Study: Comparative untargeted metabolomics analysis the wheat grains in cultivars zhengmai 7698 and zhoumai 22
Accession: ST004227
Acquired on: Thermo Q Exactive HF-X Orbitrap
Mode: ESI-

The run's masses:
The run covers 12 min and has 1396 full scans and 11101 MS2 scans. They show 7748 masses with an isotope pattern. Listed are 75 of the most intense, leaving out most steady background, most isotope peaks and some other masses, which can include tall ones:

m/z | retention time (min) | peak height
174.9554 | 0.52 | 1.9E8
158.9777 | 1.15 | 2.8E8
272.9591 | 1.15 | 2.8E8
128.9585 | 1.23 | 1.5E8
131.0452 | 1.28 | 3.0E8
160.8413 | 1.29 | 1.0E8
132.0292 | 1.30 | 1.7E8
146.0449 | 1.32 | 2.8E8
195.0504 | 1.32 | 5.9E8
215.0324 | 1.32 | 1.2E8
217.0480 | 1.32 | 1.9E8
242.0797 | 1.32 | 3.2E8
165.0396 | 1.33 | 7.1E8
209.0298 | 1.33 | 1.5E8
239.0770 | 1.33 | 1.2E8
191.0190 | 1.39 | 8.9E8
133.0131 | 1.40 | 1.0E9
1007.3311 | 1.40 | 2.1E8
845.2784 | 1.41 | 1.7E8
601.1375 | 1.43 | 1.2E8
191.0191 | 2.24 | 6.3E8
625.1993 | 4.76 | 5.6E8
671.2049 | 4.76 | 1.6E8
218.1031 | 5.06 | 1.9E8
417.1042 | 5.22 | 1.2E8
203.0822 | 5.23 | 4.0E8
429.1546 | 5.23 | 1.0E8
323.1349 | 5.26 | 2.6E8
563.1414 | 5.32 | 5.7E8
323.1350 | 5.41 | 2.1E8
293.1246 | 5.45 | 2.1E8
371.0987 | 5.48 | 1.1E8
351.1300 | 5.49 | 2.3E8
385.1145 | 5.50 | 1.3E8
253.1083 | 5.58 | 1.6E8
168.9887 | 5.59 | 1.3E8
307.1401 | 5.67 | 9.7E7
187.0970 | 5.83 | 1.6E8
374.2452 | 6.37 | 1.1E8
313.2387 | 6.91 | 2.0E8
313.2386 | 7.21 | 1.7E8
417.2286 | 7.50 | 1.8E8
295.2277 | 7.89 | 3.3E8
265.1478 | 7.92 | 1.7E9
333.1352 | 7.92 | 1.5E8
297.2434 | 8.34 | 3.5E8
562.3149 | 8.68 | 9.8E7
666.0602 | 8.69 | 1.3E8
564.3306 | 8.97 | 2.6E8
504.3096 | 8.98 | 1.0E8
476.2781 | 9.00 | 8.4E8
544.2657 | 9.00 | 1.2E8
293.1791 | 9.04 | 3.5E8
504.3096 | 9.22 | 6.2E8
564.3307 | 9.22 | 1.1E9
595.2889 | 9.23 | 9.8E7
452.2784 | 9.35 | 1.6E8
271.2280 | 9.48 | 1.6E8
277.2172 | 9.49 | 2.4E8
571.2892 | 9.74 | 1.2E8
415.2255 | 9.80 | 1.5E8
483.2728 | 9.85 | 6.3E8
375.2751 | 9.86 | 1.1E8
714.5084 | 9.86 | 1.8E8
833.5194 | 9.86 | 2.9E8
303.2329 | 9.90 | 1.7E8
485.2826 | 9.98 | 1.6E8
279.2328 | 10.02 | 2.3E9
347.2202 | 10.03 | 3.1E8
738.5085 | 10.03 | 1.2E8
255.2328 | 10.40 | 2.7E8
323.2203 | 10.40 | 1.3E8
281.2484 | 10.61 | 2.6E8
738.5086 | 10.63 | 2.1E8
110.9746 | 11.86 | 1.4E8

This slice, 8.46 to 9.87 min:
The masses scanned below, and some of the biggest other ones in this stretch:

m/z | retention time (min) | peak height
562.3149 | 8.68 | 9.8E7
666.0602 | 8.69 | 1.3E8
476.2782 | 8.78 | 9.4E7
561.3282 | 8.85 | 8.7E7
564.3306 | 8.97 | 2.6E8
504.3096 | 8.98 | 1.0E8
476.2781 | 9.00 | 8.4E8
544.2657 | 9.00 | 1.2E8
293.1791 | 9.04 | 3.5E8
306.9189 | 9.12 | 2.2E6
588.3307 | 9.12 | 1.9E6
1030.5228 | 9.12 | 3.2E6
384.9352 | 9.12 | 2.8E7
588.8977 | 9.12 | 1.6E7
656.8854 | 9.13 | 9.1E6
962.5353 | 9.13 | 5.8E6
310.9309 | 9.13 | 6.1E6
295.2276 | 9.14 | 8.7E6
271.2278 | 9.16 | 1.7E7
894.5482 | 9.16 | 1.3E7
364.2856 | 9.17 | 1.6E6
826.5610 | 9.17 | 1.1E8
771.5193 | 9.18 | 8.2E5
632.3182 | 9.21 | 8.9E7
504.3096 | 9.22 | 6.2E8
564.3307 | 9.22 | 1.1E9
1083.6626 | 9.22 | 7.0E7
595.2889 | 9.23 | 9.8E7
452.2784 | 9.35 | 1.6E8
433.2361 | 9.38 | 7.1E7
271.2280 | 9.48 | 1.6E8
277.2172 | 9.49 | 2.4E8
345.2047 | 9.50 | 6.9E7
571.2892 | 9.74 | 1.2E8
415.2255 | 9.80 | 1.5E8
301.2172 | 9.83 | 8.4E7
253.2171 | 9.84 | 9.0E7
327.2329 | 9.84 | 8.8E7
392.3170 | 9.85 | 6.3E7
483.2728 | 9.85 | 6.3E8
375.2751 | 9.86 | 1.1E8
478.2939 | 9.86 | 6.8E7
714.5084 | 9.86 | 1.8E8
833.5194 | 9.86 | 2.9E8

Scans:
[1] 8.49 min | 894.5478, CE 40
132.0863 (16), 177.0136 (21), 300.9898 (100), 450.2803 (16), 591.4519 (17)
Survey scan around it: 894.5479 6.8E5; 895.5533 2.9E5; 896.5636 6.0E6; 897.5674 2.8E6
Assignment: Tentative composition C46H82NNaO12P-. Another ion of the same compound would help confirm this.
Fragment ions:
  450.2803 C23H41NNaO6-
  591.4519 C36H64O4P-

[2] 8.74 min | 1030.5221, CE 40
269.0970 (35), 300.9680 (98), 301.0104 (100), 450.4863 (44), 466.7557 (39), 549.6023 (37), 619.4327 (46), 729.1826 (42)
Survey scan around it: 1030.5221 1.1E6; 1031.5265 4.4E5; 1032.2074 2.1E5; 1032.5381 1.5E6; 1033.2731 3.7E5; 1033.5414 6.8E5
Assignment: Tentative composition C48H81NNaO21-. Another ion of the same compound would help confirm this.
Fragment ions:
  619.4327 C38H60NaO5-

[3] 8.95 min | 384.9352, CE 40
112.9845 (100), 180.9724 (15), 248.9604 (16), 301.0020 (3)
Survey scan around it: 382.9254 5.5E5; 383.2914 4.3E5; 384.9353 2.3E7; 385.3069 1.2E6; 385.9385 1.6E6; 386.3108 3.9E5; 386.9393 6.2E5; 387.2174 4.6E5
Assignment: Likely salt cluster ion: C6O6F9Na2-.

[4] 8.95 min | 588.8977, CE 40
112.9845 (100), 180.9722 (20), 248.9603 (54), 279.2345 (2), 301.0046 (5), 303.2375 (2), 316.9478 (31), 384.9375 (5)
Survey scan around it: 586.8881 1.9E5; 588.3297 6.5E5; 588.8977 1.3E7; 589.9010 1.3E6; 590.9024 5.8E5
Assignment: Likely inorganic or metal-containing ion.

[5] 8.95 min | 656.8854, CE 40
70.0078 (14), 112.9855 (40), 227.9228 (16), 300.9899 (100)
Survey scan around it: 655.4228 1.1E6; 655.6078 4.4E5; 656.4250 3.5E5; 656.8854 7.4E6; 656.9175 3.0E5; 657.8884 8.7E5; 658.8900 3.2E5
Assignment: Likely inorganic or metal-containing ion. This scan alone may not settle the call.

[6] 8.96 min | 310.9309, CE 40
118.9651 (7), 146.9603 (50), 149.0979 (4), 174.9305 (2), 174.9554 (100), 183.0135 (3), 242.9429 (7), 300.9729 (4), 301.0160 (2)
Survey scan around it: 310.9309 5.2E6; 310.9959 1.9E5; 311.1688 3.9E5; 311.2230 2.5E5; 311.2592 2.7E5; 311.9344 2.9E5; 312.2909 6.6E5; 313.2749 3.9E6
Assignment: Likely inorganic or metal-containing ion.

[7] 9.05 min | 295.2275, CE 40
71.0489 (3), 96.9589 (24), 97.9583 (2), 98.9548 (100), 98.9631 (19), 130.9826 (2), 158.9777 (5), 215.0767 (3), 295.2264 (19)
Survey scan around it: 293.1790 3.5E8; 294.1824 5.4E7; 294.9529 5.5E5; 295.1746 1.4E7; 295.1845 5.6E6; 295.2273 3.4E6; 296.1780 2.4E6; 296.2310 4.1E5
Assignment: Tentative composition C18H31O3-. May be an in-source fragment. The spectrum may be mixed.

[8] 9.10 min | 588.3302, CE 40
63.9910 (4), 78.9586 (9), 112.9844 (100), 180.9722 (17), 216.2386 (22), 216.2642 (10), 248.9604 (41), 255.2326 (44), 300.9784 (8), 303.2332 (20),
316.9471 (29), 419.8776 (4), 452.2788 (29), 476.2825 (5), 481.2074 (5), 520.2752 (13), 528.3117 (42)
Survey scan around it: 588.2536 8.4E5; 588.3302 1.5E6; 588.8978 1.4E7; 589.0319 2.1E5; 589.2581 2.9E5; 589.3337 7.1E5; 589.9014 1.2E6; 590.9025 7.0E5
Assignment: Tentative composition C29H51NO9P-. This spectrum alone may not be enough to confirm it. The spectrum may be mixed.

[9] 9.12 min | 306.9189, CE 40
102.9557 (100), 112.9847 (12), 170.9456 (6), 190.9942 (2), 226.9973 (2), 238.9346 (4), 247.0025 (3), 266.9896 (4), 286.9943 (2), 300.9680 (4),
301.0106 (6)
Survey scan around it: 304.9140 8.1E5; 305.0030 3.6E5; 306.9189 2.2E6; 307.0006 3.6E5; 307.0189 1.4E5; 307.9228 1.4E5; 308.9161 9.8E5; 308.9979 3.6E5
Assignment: Likely inorganic or metal-containing ion.

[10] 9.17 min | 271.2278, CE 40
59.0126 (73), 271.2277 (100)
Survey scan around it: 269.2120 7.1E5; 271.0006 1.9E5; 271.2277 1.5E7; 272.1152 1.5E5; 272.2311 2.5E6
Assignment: The ion is C16H31O3-. Class: Fatty Acyls.
Fragment ions:
  59.0126 C2H3O2-
  271.2277 C16H31O3- precursor

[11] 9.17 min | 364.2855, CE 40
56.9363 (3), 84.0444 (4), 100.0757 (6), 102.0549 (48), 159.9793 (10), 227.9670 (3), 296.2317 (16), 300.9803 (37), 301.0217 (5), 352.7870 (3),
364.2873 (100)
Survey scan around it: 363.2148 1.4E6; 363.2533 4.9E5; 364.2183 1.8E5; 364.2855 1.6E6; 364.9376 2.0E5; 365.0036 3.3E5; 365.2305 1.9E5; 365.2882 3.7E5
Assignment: Unknown.

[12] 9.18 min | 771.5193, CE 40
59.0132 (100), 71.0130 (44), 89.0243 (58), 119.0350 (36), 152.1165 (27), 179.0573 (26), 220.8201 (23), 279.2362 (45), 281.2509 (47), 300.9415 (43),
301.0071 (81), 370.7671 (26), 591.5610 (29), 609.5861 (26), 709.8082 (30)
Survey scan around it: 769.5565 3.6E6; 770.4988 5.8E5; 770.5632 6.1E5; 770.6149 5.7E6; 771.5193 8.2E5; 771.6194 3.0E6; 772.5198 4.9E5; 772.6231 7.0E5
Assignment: Unassigned. The spectrum may be mixed.

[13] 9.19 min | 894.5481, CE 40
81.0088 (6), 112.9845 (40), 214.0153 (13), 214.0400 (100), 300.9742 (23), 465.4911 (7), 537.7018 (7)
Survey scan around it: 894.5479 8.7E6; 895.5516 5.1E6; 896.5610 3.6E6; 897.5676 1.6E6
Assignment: Tentative composition C46H82NNaO12P-. Another ion of the same compound would help confirm this.

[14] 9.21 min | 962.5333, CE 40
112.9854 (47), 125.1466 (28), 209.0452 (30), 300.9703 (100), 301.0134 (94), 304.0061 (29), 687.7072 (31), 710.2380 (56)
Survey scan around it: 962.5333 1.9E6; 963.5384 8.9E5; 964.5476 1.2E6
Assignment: Tentative composition C47H80NO19-.
Fragment ions:
  304.0061 C10H8O11-•
Chance of each structure for C46H79NO17 [M+HCOO]-:
  Relomycin, CCC1OC(=O)CC(O)C(C)C(OC2OC(C)C(OC3CC(C)(O)C(O)C(C)O3)C(N(C)C)C2O)C(CCO)CC(C)C(=O)C=CC(C)=CC1COC1OC(C)C(O)C(OC)C1OC, p=0.43
  other, p=0.57

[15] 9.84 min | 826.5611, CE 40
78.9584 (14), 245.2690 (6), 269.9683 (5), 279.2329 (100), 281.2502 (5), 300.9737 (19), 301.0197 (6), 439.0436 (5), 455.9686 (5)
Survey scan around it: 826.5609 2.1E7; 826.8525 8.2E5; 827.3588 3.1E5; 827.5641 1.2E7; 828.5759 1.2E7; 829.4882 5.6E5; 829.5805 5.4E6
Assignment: Tentative composition C43H82NNaO10P-. Another ion of the same compound would help confirm this.

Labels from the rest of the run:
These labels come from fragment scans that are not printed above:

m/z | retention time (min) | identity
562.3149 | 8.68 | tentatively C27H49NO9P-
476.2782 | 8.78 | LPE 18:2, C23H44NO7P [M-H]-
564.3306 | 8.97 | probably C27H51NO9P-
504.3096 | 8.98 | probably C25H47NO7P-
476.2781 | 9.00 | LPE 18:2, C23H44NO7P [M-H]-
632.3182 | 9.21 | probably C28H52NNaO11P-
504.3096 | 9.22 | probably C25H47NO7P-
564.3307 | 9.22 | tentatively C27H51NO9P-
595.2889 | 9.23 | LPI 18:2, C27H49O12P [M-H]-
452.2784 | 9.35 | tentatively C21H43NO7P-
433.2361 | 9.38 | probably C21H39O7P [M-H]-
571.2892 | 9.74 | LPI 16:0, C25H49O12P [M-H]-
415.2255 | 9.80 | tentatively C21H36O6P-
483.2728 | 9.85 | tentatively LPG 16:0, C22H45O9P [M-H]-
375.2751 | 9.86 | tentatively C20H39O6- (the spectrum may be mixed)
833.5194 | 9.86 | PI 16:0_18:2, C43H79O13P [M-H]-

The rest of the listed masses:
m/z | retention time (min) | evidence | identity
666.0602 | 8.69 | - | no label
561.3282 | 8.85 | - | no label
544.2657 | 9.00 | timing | probably [M-H+HCOONa]- of the molecule that gives 476.2781 (LPE 18:2)
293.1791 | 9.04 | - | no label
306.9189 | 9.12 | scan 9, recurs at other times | probably an inorganic or metal-containing ion (perhaps background, or a peak's tail)
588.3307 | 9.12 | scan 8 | tentatively C29H51NO9P- (the spectrum may be mixed)
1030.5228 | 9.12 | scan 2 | tentatively C48H81NNaO21-
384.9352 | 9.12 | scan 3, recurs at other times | probably a salt cluster ion (perhaps background, or a peak's tail)
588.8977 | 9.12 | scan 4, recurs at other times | probably an inorganic or metal-containing ion (perhaps background, or a peak's tail)
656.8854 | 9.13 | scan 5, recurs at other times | probably an inorganic or metal-containing ion (perhaps background, or a peak's tail)
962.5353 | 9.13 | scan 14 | tentatively C47H80NO19-
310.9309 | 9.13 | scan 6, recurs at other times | probably an inorganic or metal-containing ion (perhaps background, or a peak's tail)
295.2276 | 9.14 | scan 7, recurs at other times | tentatively C18H31O3- (the spectrum may be mixed) (perhaps background, or a peak's tail)
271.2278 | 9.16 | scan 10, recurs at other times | C16H31O3- (perhaps background, or a peak's tail)
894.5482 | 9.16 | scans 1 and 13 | tentatively C46H82NNaO12P-
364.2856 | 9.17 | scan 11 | no label
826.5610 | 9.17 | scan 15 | tentatively C43H82NNaO10P-
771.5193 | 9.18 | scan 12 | no label
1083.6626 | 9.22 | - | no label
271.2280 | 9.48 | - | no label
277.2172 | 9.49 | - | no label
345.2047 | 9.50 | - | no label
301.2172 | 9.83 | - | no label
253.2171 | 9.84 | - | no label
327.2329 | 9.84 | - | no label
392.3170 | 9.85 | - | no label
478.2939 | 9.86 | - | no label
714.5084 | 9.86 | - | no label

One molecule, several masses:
- At 9.00 min, 2 masses probably come from one molecule, LPE 18:2 (C23H44NO7P): 476.2781 [M-H]- and 544.2657 [M-H+HCOONa]-.